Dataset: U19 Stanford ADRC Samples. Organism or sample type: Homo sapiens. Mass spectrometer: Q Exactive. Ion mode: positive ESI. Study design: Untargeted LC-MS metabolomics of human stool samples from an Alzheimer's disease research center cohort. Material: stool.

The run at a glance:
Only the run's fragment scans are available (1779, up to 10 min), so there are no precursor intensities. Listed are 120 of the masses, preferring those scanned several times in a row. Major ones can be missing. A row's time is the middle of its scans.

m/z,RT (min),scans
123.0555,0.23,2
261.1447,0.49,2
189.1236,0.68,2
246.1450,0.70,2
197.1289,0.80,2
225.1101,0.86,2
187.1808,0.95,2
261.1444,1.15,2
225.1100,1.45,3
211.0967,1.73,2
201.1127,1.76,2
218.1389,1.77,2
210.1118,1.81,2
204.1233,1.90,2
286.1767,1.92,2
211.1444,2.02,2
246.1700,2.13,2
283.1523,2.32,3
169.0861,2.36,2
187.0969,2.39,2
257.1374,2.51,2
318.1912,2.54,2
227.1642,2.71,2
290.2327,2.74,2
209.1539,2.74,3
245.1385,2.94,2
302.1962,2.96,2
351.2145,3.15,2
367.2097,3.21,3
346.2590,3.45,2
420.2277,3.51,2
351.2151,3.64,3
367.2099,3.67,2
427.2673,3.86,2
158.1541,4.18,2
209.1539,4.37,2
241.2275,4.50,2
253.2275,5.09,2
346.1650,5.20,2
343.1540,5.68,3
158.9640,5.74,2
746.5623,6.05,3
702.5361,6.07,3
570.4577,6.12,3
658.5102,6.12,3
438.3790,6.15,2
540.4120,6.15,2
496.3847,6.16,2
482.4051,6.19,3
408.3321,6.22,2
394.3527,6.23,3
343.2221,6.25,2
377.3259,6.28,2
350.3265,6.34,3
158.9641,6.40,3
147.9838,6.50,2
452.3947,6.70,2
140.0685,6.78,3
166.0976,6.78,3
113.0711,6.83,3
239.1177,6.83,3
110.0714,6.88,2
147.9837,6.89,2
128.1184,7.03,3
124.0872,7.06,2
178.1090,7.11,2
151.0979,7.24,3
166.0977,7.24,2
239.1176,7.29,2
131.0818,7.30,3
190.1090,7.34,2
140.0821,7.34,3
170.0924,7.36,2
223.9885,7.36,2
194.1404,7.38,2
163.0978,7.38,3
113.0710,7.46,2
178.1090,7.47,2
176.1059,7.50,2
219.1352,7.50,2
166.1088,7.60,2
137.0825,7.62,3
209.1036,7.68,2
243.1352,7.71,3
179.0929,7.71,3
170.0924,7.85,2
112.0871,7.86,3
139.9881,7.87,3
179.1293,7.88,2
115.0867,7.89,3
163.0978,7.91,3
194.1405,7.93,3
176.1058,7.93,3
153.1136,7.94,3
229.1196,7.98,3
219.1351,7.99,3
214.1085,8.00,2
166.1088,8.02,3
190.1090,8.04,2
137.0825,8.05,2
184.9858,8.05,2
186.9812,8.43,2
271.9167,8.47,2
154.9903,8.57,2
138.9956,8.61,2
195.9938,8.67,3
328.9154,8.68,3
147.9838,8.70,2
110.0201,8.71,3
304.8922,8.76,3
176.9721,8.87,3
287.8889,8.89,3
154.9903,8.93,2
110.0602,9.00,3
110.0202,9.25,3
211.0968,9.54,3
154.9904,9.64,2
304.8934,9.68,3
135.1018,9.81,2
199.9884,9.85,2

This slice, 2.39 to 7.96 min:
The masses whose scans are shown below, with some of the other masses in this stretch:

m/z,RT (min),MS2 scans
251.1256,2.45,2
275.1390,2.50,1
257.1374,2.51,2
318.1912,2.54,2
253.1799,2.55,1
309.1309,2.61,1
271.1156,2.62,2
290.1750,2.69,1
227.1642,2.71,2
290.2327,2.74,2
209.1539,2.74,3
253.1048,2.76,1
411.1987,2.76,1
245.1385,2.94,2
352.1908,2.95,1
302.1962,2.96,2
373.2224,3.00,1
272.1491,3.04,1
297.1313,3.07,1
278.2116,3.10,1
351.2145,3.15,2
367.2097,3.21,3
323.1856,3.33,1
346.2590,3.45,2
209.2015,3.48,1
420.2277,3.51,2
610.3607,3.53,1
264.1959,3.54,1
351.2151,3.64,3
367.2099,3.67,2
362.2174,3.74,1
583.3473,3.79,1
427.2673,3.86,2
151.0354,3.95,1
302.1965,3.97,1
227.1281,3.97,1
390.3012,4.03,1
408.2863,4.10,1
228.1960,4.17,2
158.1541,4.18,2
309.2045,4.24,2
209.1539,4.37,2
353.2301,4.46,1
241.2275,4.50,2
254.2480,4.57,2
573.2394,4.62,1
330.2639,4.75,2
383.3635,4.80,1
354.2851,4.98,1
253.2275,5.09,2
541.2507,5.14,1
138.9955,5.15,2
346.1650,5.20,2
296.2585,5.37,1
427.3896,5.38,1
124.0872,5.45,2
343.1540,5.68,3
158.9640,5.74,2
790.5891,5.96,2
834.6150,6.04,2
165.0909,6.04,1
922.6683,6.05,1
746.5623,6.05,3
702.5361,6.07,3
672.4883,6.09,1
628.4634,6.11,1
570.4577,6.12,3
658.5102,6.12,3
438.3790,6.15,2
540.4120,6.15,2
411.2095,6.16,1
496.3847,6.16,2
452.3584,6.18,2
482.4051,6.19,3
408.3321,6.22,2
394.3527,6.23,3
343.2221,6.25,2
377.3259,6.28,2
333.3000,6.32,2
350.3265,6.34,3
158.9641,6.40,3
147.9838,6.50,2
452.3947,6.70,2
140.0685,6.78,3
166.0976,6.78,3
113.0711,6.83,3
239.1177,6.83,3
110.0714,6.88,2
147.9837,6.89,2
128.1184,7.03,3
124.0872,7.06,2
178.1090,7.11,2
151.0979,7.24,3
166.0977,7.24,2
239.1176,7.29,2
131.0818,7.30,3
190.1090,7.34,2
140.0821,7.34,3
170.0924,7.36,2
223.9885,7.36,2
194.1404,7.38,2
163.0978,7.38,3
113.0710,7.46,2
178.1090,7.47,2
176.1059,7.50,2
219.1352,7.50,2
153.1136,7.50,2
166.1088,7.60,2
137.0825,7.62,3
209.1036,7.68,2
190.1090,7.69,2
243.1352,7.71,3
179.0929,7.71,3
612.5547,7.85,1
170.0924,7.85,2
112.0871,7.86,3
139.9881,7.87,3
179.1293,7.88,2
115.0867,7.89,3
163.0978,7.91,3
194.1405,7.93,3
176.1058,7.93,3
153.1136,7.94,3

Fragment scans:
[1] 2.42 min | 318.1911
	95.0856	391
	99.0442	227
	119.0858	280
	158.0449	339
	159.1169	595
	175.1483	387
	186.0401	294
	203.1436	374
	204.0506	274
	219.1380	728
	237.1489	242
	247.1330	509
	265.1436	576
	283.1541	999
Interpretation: The ion is C15H28NO6+.
Assigned peaks:
  95.0856 C7H11+
  99.0442 C5H7O2+
  119.0858 C9H11+
  158.0449 C6H8NO4+
  159.1169 C12H15+
  175.1483 C13H19+
  203.1436 C14H19O+
  204.0506 C7H10NO6+
  219.1380 C14H19O2+
  237.1489 C14H21O3+
  247.1330 C15H19O3+
  265.1436 C15H21O4+ (loss of 2 H2O + NH3)
  283.1541 C15H23O5+ (loss of H2O + NH3)

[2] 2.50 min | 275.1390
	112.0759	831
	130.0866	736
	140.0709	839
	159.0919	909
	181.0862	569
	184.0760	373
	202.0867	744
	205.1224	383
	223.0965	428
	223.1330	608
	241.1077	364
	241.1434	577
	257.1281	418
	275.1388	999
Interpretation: Level 4: C15H18N2O3 | [M+H]+.
Assigned peaks:
  112.0759 C6H10NO+
  130.0866 C6H12NO2+
  140.0709 C7H10NO2+
  159.0919 C10H11N2+
  181.0862 C10H13O3+ (loss of C5H6N2)
  184.0760 C12H10NO+ (loss of C3H9NO2)
  202.0867 C12H12NO2+ (loss of C3H7NO)
  205.1224 C13H17O2+ (loss of C2H2N2O)
  257.1281 C15H17N2O2+ (loss of H2O)
  275.1388 C15H19N2O3+ precursor

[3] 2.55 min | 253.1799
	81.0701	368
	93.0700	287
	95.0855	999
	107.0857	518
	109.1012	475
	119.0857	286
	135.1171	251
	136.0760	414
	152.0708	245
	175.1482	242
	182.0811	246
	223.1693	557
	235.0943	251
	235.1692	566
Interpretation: The ion is C15H25O3+.
Assigned peaks:
  81.0701 C6H9+
  93.0700 C7H9+
  95.0855 C7H11+
  107.0857 C8H11+
  109.1012 C8H13+
  119.0857 C9H11+
  135.1171 C10H15+
  175.1482 C13H19+ (loss of C2H6O3)
  223.1693 C14H23O2+ (loss of CH2O)
  235.1692 C15H23O2+ (loss of H2O)

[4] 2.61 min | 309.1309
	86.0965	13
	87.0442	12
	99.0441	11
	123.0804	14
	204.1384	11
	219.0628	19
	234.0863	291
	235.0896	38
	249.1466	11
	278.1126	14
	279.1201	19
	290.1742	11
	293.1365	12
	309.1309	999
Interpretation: Likely formula C14H22O6 ([M+Na]+, ion C14H22NaO6+). Class: Benzene and substituted derivatives.
Possible structures for C14H22O6 [M+Na]+ (probability):
  34% COc1cc(CCCO)cc(OC)c1OC(CO)CO
  66% none of these
Assigned peaks:
  87.0442 C4H7O2+
  123.0804 C8H11O+
  219.0628 C10H12NaO4+ (loss of C4H10O2)
  234.0863 C11H15NaO4+•
  279.1201 C13H20NaO5+ (loss of CH2O)
  309.1309 C14H22NaO6+ precursor

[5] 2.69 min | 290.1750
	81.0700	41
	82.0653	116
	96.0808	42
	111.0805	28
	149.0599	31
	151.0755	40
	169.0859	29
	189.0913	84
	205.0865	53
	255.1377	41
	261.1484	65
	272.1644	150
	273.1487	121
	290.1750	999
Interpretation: [M+H]+ of C17H23NO3; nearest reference COc1cc2c(cc1OC)C(=O)C(CC1CCNCC1)C2, or a close isomer. Class: Indanes.
Assigned peaks:
  82.0653 C5H8N+
  96.0808 C6H10N+
  151.0755 C9H11O2+
  189.0913 C12H13O2+
  205.0865 C12H13O3+ (loss of C5H11N)
  255.1377 C17H19O2+ (loss of H2O + NH3)
  261.1484 C16H21O3+ (loss of CH3N)
  272.1644 C17H22NO2+ (loss of H2O)
  273.1487 C17H21O3+ (loss of NH3)
  290.1750 C17H24NO3+ precursor

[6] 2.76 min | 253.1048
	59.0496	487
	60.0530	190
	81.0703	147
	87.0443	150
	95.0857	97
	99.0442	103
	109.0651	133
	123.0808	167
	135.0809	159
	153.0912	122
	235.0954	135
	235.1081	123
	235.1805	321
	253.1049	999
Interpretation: The ion is C11H18NaO5+. This ion alone may not settle the call.
Assigned peaks:
  59.0496 C3H7O+
  81.0703 C6H9+
  87.0443 C4H7O2+
  95.0857 C7H11+
  99.0442 C5H7O2+
  109.0651 C7H9O+
  123.0808 C8H11O+
  135.0809 C9H11O+
  153.0912 C9H13O2+
  235.0954 C11H16NaO4+ (loss of H2O)
  253.1049 C11H18NaO5+ precursor

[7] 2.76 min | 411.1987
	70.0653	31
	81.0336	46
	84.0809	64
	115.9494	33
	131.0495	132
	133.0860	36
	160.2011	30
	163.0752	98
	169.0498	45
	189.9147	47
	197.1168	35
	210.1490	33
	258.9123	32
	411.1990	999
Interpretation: Ranked ion formulas (unconfirmed): C17H35N2O5S2+ 0.52. Top candidate: [M+H]+ of C17H34N2O5S2. Assuming C17H35N2O5S2+: fragments: 210.1490 C12H20NO2+, 197.1168 C11H17O3+, 169.0498 C8H9O4+, 163.0752 C10H11O2+, 131.0495 C9H7O+, 84.0809 C5H10N+, 81.0336 C5H5O+, 70.0653 C4H8N+.

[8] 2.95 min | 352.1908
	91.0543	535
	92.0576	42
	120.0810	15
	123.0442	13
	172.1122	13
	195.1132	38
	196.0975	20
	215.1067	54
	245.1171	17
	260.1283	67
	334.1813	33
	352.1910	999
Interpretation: The ion is C22H26NO3+. Class: Piperidines.
Assigned peaks:
  91.0543 C7H7+
  215.1067 C14H15O2+
  260.1283 C15H18NO3+ (loss of C7H8)
  334.1813 C22H24NO2+ (loss of H2O)
  352.1910 C22H26NO3+ precursor

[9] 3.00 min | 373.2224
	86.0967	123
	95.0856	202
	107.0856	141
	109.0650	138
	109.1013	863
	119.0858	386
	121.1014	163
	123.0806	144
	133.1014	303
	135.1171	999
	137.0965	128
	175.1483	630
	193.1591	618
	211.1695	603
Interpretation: C19H32O7, [M+H]+, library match (level 2). SMILES CC1=C(CCC(C)OC2OC(CO)C(O)C(O)C2O)C(C)(C)CC(=O)C1 Regioisomers cannot be ruled out by MS2.
Assigned peaks:
  95.0856 C7H11+
  107.0856 C8H11+
  109.0650 C7H9O+
  109.1013 C8H13+
  119.0858 C9H11+
  121.1014 C9H13+
  123.0806 C8H11O+
  133.1014 C10H13+
  135.1171 C10H15+
  137.0965 C9H13O+
  175.1483 C13H19+
  193.1591 C13H21O+
  211.1695 C13H23O2+

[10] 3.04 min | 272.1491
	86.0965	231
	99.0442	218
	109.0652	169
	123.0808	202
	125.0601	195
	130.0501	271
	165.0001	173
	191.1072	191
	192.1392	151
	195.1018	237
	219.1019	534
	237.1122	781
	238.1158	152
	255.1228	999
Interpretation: The ion is C13H22NO5+.
Assigned peaks:
  99.0442 C5H7O2+
  109.0652 C7H9O+
  123.0808 C8H11O+
  125.0601 C7H9O2+
  191.1072 C12H15O2+
  192.1392 C12H18NO+ (loss of CH4O4)
  195.1018 C11H15O3+ (loss of C2H7NO2)
  219.1019 C13H15O3+ (loss of 2 H2O + NH3)
  237.1122 C13H17O4+ (loss of H2O + NH3)
  255.1228 C13H19O5+ (loss of NH3)

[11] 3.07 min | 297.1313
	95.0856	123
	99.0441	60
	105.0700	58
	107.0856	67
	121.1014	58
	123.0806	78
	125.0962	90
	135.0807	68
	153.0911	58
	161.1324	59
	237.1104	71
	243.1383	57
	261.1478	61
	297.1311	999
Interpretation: The ion is C13H22NaO6+. This ion alone may not settle the call.
Assigned peaks:
  95.0856 C7H11+
  99.0441 C5H7O2+
  105.0700 C8H9+
  107.0856 C8H11+
  121.1014 C9H13+
  123.0806 C8H11O+
  125.0962 C8H13O+
  135.0807 C9H11O+
  153.0911 C9H13O2+
  161.1324 C12H17+
  237.1104 C11H18NaO4+ (loss of C2H4O2)
  297.1311 C13H22NaO6+ precursor

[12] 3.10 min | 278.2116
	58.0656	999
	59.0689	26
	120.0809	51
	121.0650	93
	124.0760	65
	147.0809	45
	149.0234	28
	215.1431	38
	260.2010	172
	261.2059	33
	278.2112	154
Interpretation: C17H27NO2, seen as [M+H]+. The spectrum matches Venlafaxine, COc1ccc(C(CN(C)C)C2(O)CCCCC2)cc1 (MSI level 2). Could also be Zenidolol (Cc1ccc(OCC(O)C(C)NC(C)C)c2c1CCC2). Belongs to Benzenoids > Phenol ethers.
Assigned peaks:
  58.0656 C3H8N+
  121.0650 C8H9O+
  147.0809 C10H11O+
  215.1431 C15H19O+
  260.2010 C17H26NO+ (loss of H2O)
  278.2112 C17H28NO2+ precursor

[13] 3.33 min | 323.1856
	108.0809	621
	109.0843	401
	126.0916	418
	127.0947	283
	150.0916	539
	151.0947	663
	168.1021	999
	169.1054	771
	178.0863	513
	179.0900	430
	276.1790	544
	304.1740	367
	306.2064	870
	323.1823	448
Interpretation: Ion formula probably C18H27O5+. The call may need more than this one scan. Some main peaks are unassigned, so the spectrum may be mixed.

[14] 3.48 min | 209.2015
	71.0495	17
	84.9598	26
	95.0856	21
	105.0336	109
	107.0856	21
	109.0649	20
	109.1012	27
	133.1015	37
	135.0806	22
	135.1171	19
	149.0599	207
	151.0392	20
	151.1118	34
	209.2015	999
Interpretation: Ion formula probably C13H25N2+. The call may need more than this one scan.

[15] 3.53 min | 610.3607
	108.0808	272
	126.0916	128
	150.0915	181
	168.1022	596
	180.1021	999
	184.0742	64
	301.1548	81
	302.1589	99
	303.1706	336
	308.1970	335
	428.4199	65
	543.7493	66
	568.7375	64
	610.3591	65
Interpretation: Likely formula C33H44N4O6 ([M+NH4]+, ion C33H48N5O6+). Class: Tetrapyrroles and derivatives.
Possible structures for C33H44N4O6 [M+NH4]+ (probability):
  47% Urobilinogen, CCC1=C(C)C(Cc2[nH]c(Cc3[nH]c(CC4NC(=O)C(C)=C4CC)c(C)c3CCC(=O)O)c(CCC(=O)O)c2C)NC1=O
  3% CCC1=C(C)C(=Cc2[nH]c(Cc3[nH]c(CC4NC(=O)C(C)C4CC)c(C)c3CCC(=O)O)c(CCC(=O)O)c2C)NC1=O
  50% none of these
Assigned peaks:
  108.0808 C7H10N+
  126.0916 C7H12NO+
  150.0915 C9H12NO+
  168.1022 C9H14NO2+
  180.1021 C10H14NO2+
  301.1548 C17H21N2O3+
  303.1706 C17H23N2O3+
  308.1970 C16H26N3O3+
  610.3591 C33H48N5O6+ precursor

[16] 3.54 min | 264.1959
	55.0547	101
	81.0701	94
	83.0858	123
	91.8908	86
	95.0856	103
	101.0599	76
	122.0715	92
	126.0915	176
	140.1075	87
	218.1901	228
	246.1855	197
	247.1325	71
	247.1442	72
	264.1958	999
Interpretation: The ion is C16H26NO2+.
Assigned peaks:
  55.0547 C4H7+
  81.0701 C6H9+
  83.0858 C6H11+
  95.0856 C7H11+
  101.0599 C5H9O2+
  126.0915 C7H12NO+
  140.1075 C8H14NO+
  218.1901 C15H24N+ (loss of CH2O2)
  246.1855 C16H24NO+ (loss of H2O)
  264.1958 C16H26NO2+ precursor

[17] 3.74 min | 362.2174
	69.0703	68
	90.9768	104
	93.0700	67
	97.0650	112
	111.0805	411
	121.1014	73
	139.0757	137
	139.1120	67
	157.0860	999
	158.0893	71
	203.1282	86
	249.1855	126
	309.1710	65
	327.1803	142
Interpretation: Likely formula C17H28O7 ([M+NH4]+, ion C17H32NO7+).
Possible structures for C17H28O7 [M+NH4]+ (probability):
  28% Monic acid A, CC(=CC(=O)O)CC1OCC(CC2OC2C(C)C(C)O)C(O)C1O
  72% none of these
Assigned peaks:
  69.0703 C5H9+
  93.0700 C7H9+
  97.0650 C6H9O+
  111.0805 C7H11O+
  121.1014 C9H13+
  139.0757 C8H11O2+
  139.1120 C9H15O+
  157.0860 C8H13O3+
  203.1282 C10H19O4+
  249.1855 C16H25O2+
  309.1710 C17H25O5+ (loss of 2 H2O + NH3)
  327.1803 C17H27O6+ (loss of H2O + NH3)

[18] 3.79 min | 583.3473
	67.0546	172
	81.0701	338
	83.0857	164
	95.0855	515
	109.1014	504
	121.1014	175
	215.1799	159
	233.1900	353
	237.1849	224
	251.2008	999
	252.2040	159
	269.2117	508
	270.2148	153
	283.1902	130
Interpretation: Ion formula probably C31H51O10+.
Assigned peaks:
  67.0546 C5H7+
  81.0701 C6H9+
  83.0857 C6H11+
  95.0855 C7H11+
  109.1014 C8H13+
  121.1014 C9H13+
  215.1799 C16H23+
  233.1900 C16H25O+
  237.1849 C15H25O2+
  251.2008 C16H27O2+
  269.2117 C16H29O3+
  283.1902 C16H27O4+

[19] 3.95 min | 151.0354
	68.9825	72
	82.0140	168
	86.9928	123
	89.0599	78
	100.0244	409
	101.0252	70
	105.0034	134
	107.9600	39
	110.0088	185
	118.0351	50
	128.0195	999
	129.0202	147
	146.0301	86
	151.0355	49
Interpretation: Probably not a sample metabolite as such: magnesium adduct ion, MgC5H7N2O2+.

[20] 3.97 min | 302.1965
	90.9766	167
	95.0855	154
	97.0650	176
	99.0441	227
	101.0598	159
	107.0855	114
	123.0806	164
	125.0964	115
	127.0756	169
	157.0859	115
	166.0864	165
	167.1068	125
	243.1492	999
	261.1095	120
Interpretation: Likely formula C15H24O5 ([M+NH4]+, ion C15H28NO5+). A better scan would help confirm this.
Assigned peaks:
  95.0855 C7H11+
  97.0650 C6H9O+
  99.0441 C5H7O2+
  101.0598 C5H9O2+
  107.0855 C8H11+
  123.0806 C8H11O+
  125.0964 C8H13O+
  127.0756 C7H11O2+
  157.0859 C8H13O3+
  166.0864 C9H12NO2+
  167.1068 C10H15O2+

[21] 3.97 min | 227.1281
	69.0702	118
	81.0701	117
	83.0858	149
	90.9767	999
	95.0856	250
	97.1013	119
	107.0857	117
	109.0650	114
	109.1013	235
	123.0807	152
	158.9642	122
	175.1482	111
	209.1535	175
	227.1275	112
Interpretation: Ion formula probably C12H19O4+. May be an in-source fragment.
Assigned peaks:
  69.0702 C5H9+
  81.0701 C6H9+
  83.0858 C6H11+
  95.0856 C7H11+
  97.1013 C7H13+
  107.0857 C8H11+
  109.0650 C7H9O+
  109.1013 C8H13+
  123.0807 C8H11O+
  227.1275 C12H19O4+ precursor

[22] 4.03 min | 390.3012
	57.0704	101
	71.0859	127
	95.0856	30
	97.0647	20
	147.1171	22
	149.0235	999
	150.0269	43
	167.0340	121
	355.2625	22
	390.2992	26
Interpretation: Ion formula probably C24H40NO3+. Class: Benzene and substituted derivatives.
Assigned peaks:
  57.0704 C4H9+
  71.0859 C5H11+
  149.0235 C8H5O3+
  390.2992 C24H40NO3+ precursor

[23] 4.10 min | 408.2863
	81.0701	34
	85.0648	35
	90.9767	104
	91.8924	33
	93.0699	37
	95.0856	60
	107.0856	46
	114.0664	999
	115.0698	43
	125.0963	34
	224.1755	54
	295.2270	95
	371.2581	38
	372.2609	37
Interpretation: Ranked ion formulas (unconfirmed): C22H38N3O4+ 0.45. Small ions: 114.0664 C4H8N3O+, 95.0856 C7H11+.

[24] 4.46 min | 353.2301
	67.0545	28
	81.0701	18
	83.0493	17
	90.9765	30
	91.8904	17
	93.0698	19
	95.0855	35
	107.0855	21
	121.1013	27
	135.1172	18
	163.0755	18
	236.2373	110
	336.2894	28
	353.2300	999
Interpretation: Ion formula probably C18H34NaO5+. A better scan would help confirm this.

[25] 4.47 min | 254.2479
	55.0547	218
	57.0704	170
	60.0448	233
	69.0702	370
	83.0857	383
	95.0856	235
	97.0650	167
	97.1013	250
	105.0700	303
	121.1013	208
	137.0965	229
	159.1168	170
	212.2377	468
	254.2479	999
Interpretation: Ion formula probably C16H32NO+.
Assigned peaks:
  55.0547 C4H7+
  57.0704 C4H9+
  60.0448 C2H6NO+
  69.0702 C5H9+
  83.0857 C6H11+
  95.0856 C7H11+
  97.0650 C6H9O+
  97.1013 C7H13+
  105.0700 C8H9+
  121.1013 C9H13+
  137.0965 C9H13O+
  212.2377 C14H30N+ (loss of C2H2O)
  254.2479 C16H32NO+ precursor

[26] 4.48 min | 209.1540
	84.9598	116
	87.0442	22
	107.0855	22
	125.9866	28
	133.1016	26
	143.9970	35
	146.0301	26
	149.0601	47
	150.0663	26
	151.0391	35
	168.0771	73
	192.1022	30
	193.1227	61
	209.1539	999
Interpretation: Ion formula probably C13H21O2+. The call may need more than this one scan.

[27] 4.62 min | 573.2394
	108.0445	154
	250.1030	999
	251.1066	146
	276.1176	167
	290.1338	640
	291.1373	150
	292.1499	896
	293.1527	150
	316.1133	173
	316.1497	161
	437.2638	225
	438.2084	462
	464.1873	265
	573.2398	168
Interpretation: Likely formula C33H33FN2O6 ([M+H]+, ion C33H34FN2O6+).
Assigned peaks:
  108.0445 C6H6NO+
  250.1030 C17H13FN+
  290.1338 C20H17FN+
  292.1499 C20H19FN+
  316.1497 C22H19FN+
  437.2638 C32H34F+
  573.2398 C33H34FN2O6+ precursor

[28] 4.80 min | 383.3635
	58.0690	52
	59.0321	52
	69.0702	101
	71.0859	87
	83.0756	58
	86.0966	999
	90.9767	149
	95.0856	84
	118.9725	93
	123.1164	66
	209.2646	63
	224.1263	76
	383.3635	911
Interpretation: The ion is C23H47N2O2+.
Assigned peaks:
  69.0702 C5H9+
  71.0859 C5H11+
  86.0966 C5H12N+
  95.0856 C7H11+
  123.1164 C9H15+
  383.3635 C23H47N2O2+ precursor

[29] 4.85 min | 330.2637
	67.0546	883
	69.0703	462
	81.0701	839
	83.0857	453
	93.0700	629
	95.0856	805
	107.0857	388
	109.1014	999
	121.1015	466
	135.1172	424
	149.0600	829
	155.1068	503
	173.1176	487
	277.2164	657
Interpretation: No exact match. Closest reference: Protolichesterinic acid, C=C1C(=O)OC(CCCCCCCCCCCCC)C1C(=O)O ([M+NH4]+ 342.2639), shifted by -12.0000 (-C). Likely C18H32O4, observed as [M+NH4]+. The formula is firmer than the structure.
Assigned peaks:
  67.0546 C5H7+
  69.0703 C5H9+
  81.0701 C6H9+
  83.0857 C6H11+
  93.0700 C7H9+
  95.0856 C7H11+
  107.0857 C8H11+
  109.1014 C8H13+
  121.1015 C9H13+
  135.1172 C10H15+
  149.0600 C9H9O2+
  277.2164 C18H29O2+ (loss of 2 H2O + NH3)

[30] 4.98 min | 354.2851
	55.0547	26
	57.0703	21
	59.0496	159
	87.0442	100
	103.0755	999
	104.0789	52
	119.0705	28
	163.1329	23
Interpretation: Likely formula C17H36O6 ([M+NH4]+, ion C17H40NO6+). Class: Organooxygen compounds.
Possible structures for C17H36O6 [M+NH4]+ (probability):
  42% CCCCOCCOCCOCOCCOCCOCCCC
  58% none of these
Assigned peaks:
  59.0496 C3H7O+
  87.0442 C4H7O2+
  103.0755 C5H11O2+

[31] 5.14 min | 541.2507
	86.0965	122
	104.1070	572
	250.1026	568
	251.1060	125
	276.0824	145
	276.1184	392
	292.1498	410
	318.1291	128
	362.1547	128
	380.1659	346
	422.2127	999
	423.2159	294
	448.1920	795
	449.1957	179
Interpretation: The ion is C33H34FN2O4+. Class: Pyrroles.
Assigned peaks:
  86.0965 C5H12N+
  104.1070 C5H14NO+
  250.1026 C17H13FN+
  276.0824 C18H11FNO+
  276.1184 C19H15FN+
  292.1498 C20H19FN+

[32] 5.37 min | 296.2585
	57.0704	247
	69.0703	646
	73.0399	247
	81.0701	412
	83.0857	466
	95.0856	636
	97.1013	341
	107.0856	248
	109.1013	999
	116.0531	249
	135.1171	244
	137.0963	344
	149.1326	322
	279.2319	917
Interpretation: The ion is C18H34NO2+.
Assigned peaks:
  57.0704 C4H9+
  69.0703 C5H9+
  81.0701 C6H9+
  83.0857 C6H11+
  95.0856 C7H11+
  97.1013 C7H13+
  107.0856 C8H11+
  109.1013 C8H13+
  135.1171 C10H15+
  137.0963 C9H13O+
  149.1326 C11H17+
  279.2319 C18H31O2+ (loss of NH3)

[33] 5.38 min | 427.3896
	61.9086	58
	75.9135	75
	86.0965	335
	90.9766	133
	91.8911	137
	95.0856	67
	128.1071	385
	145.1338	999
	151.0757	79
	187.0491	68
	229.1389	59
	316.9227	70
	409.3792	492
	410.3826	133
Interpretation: Likely formula C25H50N2O3 ([M+H]+, ion C25H51N2O3+).
Possible structures for C25H50N2O3 [M+H]+ (probability):
  13% CCCCCCC(O)CCCCCCCCCCC(=O)NCCCCCNC(C)=O (in silico)
  87% none of these
Assigned peaks:
  86.0965 C5H12N+
  95.0856 C7H11+
  128.1071 C7H14NO+
  145.1338 C7H17N2O+
  151.0757 C9H11O2+
  409.3792 C25H49N2O2+ (loss of H2O)

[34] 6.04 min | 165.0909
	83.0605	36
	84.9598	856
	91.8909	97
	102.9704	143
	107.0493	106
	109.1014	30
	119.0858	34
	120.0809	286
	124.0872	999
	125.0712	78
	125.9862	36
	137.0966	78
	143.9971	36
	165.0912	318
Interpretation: Small ions: 137.0966 C9H13O+, 125.0712 C6H9N2O+, 124.0872 C6H10N3+, 120.0809 C8H10N+, 107.0493 C7H7O+. Possible markers: 120.0809 (phenylalanine immonium).

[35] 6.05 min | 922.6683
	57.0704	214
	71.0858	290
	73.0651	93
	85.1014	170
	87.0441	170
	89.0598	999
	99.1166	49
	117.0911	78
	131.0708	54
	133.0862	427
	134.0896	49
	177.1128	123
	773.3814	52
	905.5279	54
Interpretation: [M+NH4]+ of C45H92O17; a weak lead is CCCCCCCCCCCCCOCCOCCOCCOCCOCCOCCOCCOCCOCCOCCOCCOCCOCCOCCOCCOCCO or something close to it.
Possible structures for C45H92O17 [M+NH4]+ (probability):
  33% CCCCCCCCCCCCCOCCOCCOCCOCCOCCOCCOCCOCCOCCOCCOCCOCCOCCOCCOCCOCCO
  9% CC(C)CCCCCCCCCCOCCOCCOCCOCCOCCOCCOCCOCCOCCOCCOCCOCCOCCOCCOCCOCCO
  58% none of these
Assigned peaks:
  57.0704 C4H9+
  71.0858 C5H11+
  73.0651 C4H9O+
  85.1014 C6H13+
  87.0441 C4H7O2+
  89.0598 C4H9O2+
  99.1166 C7H15+
  117.0911 C6H13O2+
  131.0708 C6H11O3+
  133.0862 C6H13O3+
  177.1128 C8H17O4+

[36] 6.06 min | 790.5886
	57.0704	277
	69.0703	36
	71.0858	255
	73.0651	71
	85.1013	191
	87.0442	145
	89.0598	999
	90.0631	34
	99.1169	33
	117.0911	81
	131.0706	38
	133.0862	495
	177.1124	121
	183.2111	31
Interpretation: Likely formula C39H80O14 ([M+NH4]+, ion C39H84NO14+). Class: Organooxygen compounds.
Possible structures for C39H80O14 [M+NH4]+ (probability):
  26% CCCCCCCCCCCCCOCCOCCOCCOCCOCCOCCOCCOCCOCCOCCOCCOCCOCCO
  5% CC(C)CCCCCCCCCCOCCOCCOCCOCCOCCOCCOCCOCCOCCOCCOCCOCCOCCO
  69% none of these
Assigned peaks:
  57.0704 C4H9+
  71.0858 C5H11+
  73.0651 C4H9O+
  85.1013 C6H13+
  87.0442 C4H7O2+
  89.0598 C4H9O2+
  117.0911 C6H13O2+
  133.0862 C6H13O3+
  177.1124 C8H17O4+

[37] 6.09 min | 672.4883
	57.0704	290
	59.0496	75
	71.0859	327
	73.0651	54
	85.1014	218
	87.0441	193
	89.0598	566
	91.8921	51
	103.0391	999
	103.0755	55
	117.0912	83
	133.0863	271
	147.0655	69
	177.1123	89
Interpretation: [M+NH4]+ of C33H66O12; a weak lead is CCCCCCCCCCCCCOCCOCCOCCOCCOCCOCCOCCOCCOCCOCC(=O)O or something close to it. Class: Carboxylic acids and derivatives.
Assigned peaks:
  57.0704 C4H9+
  59.0496 C3H7O+
  71.0859 C5H11+
  73.0651 C4H9O+
  85.1014 C6H13+
  87.0441 C4H7O2+
  89.0598 C4H9O2+
  103.0391 C4H7O3+
  103.0755 C5H11O2+
  117.0912 C6H13O2+
  133.0863 C6H13O3+
  147.0655 C6H11O4+
  177.1123 C8H17O4+

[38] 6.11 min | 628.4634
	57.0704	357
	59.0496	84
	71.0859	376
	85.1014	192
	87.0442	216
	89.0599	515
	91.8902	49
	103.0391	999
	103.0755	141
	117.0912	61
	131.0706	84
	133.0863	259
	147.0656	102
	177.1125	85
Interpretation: [M+NH4]+ of C31H62O11; a weak lead is CCCCCCCCCCCCCOCCOCCOCCOCCOCCOCCOCCOCCOCC(=O)O or something close to it. Class: Carboxylic acids and derivatives.
Assigned peaks:
  57.0704 C4H9+
  59.0496 C3H7O+
  71.0859 C5H11+
  85.1014 C6H13+
  87.0442 C4H7O2+
  89.0599 C4H9O2+
  103.0391 C4H7O3+
  103.0755 C5H11O2+
  117.0912 C6H13O2+
  131.0706 C6H11O3+
  133.0863 C6H13O3+
  147.0656 C6H11O4+
  177.1125 C8H17O4+

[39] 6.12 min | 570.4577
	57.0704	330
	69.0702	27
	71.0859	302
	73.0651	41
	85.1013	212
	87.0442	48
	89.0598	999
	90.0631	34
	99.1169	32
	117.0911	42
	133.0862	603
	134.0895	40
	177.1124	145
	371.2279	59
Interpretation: [M+NH4]+ of C29H60O9; a weak lead is CCCCCCCCCCCCCOCCOCCOCCOCCOCCOCCOCCOCCO or something close to it. Class: Organooxygen compounds.
Possible structures for C29H60O9 [M+NH4]+ (probability):
  41% CCCCCCCCCCCCCOCCOCCOCCOCCOCCOCCOCCOCCO
  10% CC(C)CCCCCCCCCCOCCOCCOCCOCCOCCOCCOCCOCCO
  49% none of these
Assigned peaks:
  57.0704 C4H9+
  71.0859 C5H11+
  73.0651 C4H9O+
  85.1013 C6H13+
  87.0442 C4H7O2+
  89.0598 C4H9O2+
  117.0911 C6H13O2+
  133.0862 C6H13O3+
  177.1124 C8H17O4+
  371.2279 C16H35O9+

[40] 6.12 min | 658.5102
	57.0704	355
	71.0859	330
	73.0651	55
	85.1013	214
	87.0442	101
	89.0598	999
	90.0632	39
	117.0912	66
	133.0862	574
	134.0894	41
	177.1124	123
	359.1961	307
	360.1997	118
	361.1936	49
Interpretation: Likely formula C33H68O11 ([M+NH4]+, ion C33H72NO11+). Class: Organooxygen compounds.
Possible structures for C33H68O11 [M+NH4]+ (probability):
  23% C13-Alcohol-10-ethoxylate, CCCCCCCCCCCCCOCCOCCOCCOCCOCCOCCOCCOCCOCCOCCO
  5% CC(C)CCCCCCCCCCOCCOCCOCCOCCOCCOCCOCCOCCOCCOCCO
  72% none of these
Assigned peaks:
  57.0704 C4H9+
  71.0859 C5H11+
  73.0651 C4H9O+
  85.1013 C6H13+
  87.0442 C4H7O2+
  89.0598 C4H9O2+
  117.0912 C6H13O2+
  133.0862 C6H13O3+
  177.1124 C8H17O4+

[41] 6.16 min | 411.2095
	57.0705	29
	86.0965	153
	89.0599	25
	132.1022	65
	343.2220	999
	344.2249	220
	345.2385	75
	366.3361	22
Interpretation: Small ions: 132.1022 C6H14NO2+, 86.0965 C5H12N+. Possible markers: 86.0965 (leucine or isoleucine immonium).

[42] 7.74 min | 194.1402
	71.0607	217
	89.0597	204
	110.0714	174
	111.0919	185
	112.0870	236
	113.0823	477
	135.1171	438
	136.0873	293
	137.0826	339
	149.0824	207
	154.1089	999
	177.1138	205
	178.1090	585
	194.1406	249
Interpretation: Ion formula probably C9H16N5+.
Assigned peaks:
  71.0607 C3H7N2+
  110.0714 C5H8N3+ (loss of C4H8N2)
  111.0919 C6H11N2+ (loss of C3H5N3)
  112.0870 C5H10N3+ (loss of C4H6N2)
  113.0823 C4H9N4+ (loss of C5H7N)
  136.0873 C7H10N3+ (loss of C2H6N2)
  137.0826 C6H9N4+ (loss of C3H7N)
  149.0824 C7H9N4+ (loss of C2H7N)
  154.1089 C6H12N5+ (loss of C3H4)
  178.1090 C8H12N5+ (loss of CH4)
  194.1406 C9H16N5+ precursor

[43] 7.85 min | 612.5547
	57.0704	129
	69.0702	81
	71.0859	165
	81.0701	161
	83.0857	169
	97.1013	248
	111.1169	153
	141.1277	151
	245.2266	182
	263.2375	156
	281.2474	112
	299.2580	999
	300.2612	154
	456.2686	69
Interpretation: Likely formula C37H70O5 ([M+NH4]+, ion C37H74NO5+).
Assigned peaks:
  57.0704 C4H9+
  69.0702 C5H9+
  71.0859 C5H11+
  81.0701 C6H9+
  83.0857 C6H11+
  97.1013 C7H13+
  111.1169 C8H15+
  141.1277 C9H17O+
  245.2266 C18H29+
  263.2375 C18H31O+
  281.2474 C18H33O2+
  299.2580 C18H35O3+

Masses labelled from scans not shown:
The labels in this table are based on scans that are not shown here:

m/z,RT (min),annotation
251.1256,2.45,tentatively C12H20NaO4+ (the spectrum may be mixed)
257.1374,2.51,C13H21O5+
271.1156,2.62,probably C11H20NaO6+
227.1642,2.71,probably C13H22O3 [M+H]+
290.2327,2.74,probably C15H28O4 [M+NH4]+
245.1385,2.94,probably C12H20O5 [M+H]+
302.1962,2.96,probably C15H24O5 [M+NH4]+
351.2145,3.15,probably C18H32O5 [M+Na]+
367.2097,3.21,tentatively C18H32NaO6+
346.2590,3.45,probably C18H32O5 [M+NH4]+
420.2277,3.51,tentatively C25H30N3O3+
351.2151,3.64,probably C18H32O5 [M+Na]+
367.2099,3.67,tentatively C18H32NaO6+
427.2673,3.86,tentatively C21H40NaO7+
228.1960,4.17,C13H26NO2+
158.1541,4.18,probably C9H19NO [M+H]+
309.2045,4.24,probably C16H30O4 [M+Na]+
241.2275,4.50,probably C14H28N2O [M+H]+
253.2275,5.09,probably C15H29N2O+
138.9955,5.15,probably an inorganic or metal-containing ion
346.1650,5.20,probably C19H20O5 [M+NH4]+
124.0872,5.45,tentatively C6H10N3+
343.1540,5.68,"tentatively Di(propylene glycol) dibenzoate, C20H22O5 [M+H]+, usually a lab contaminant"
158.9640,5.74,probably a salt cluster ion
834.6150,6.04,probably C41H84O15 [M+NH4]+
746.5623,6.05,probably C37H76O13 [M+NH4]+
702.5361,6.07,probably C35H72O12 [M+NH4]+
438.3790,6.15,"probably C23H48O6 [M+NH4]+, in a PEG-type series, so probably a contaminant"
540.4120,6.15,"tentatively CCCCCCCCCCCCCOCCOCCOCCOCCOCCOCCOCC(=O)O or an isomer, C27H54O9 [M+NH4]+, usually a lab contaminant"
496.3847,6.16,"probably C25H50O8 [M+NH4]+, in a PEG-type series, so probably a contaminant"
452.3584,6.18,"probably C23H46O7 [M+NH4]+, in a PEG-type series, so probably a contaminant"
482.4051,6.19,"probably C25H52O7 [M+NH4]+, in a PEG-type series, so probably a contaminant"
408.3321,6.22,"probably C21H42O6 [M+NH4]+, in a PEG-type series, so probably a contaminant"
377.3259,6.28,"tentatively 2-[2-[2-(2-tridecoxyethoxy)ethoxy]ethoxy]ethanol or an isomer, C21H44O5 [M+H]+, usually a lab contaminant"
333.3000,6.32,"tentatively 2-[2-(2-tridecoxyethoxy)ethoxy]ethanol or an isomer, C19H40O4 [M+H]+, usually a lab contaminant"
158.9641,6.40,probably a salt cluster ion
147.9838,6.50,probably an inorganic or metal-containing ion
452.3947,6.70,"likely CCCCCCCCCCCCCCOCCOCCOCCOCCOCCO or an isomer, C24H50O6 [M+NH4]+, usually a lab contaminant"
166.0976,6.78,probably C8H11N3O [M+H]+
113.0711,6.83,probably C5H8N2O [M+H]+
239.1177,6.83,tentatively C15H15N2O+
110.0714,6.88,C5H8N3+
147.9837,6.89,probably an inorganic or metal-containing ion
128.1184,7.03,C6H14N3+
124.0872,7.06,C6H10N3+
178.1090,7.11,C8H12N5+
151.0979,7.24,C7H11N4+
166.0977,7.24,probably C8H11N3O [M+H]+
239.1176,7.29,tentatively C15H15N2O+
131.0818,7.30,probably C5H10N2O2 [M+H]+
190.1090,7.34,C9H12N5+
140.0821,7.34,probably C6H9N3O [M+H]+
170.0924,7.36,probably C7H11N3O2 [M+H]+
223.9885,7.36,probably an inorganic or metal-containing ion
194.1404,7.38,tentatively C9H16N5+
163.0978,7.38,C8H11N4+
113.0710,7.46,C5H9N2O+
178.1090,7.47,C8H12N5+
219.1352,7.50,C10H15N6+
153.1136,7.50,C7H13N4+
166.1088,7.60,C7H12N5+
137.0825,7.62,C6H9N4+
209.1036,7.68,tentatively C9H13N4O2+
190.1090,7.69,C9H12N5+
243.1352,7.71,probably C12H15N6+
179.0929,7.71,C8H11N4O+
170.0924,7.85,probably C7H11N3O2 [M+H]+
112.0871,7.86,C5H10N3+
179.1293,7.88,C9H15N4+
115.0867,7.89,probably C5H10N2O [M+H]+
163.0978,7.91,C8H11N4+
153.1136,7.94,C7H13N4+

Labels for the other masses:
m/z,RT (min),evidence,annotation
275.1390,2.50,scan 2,probably C15H18N2O3 [M+H]+
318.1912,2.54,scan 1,C15H28NO6+
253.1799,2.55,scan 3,C15H25O3+
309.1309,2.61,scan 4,probably C14H22O6 [M+Na]+
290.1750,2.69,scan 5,"tentatively COc1cc2c(cc1OC)C(=O)C(CC1CCNCC1)C2 or an isomer, C17H23NO3 [M+H]+"
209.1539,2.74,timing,probably [M+H-H2O]+ of the molecule that gives 227.1642 (C13H22O3)
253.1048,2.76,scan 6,probably C11H18NaO5+
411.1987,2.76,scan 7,unknown
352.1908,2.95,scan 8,C22H26NO3+
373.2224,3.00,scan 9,"putatively CC1=C(CCC(C)OC2OC(CO)C(O)C(O)C2O)C(C)(C)CC(=O)C1 or an isomer, C19H32O7 [M+H]+"
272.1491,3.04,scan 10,C13H22NO5+
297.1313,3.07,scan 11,probably C13H22NaO6+
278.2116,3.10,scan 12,"putatively Venlafaxine or an isomer, C17H27NO2 [M+H]+"
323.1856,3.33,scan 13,tentatively C18H27O5+ (the spectrum may be mixed)
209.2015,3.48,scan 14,tentatively C13H25N2+
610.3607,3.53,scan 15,probably C33H44N4O6 [M+NH4]+
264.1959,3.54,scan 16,C16H26NO2+
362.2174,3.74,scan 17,probably C17H28O7 [M+NH4]+
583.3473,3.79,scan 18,tentatively C31H51O10+
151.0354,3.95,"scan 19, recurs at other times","probably a magnesium adduct ion (perhaps background, or a peak's tail)"
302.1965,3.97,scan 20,probably C15H24O5 [M+NH4]+
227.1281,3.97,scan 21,tentatively C12H19O4+
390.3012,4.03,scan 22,tentatively C24H40NO3+
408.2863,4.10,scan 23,unknown
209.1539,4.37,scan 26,tentatively C13H21O2+
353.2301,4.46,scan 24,tentatively C18H34NaO5+
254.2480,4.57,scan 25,tentatively C16H32NO+
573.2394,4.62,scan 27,probably C33H33FN2O6 [M+H]+
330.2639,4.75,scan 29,probably C18H32O4 [M+NH4]+
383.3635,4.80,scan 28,C23H47N2O2+
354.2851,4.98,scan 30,probably C17H36O6 [M+NH4]+
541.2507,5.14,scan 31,C33H34FN2O4+
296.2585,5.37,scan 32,C18H34NO2+
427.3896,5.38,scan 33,probably C25H50N2O3 [M+H]+
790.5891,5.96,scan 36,probably C39H80O14 [M+NH4]+
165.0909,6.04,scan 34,unknown
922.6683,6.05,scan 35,"tentatively CCCCCCCCCCCCCOCCOCCOCCOCCOCCOCCOCCOCCOCCOCCOCCOCCOCCOCCOCCOCCO or an isomer, C45H92O17 [M+NH4]+, usually a lab contaminant"
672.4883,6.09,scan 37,"tentatively CCCCCCCCCCCCCOCCOCCOCCOCCOCCOCCOCCOCCOCCOCC(=O)O or an isomer, C33H66O12 [M+NH4]+, usually a lab contaminant"
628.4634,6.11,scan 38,"tentatively CCCCCCCCCCCCCOCCOCCOCCOCCOCCOCCOCCOCCOCC(=O)O or an isomer, C31H62O11 [M+NH4]+, usually a lab contaminant"
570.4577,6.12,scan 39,"tentatively CCCCCCCCCCCCCOCCOCCOCCOCCOCCOCCOCCOCCO or an isomer, C29H60O9 [M+NH4]+, usually a lab contaminant"
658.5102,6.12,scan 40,probably C33H68O11 [M+NH4]+
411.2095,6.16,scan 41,unknown
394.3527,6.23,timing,"probably [M+NH4]+ of the molecule that gives 377.3259 (C21H44O5), usually a lab contaminant"
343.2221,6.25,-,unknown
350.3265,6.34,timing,"probably [M+NH4]+ of the molecule that gives 333.3000 (tentatively 2-[2-(2-tridecoxyethoxy)ethoxy]ethanol or an isomer), usually a lab contaminant"
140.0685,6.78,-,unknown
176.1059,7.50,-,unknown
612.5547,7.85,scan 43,probably C37H70O5 [M+NH4]+
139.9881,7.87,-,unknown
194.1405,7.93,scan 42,tentatively C9H16N5+
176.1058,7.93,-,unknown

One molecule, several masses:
- At 2.71 min, 2 masses probably come from one molecule, C13H22O3: 227.1642 [M+H]+ and 209.1539 [M+H-H2O]+.
- At 6.28 min, 2 masses probably come from one molecule, tentatively 2-[2-[2-(2-tridecoxyethoxy)ethoxy]ethoxy]ethanol or an isomer (C21H44O5), usually a lab contaminant: 377.3259 [M+H]+ and 394.3527 [M+NH4]+.
- At 6.32 min, 2 masses probably come from one molecule, tentatively 2-[2-(2-tridecoxyethoxy)ethoxy]ethanol or an isomer (C19H40O4), usually a lab contaminant: 333.3000 [M+H]+ and 350.3265 [M+NH4]+.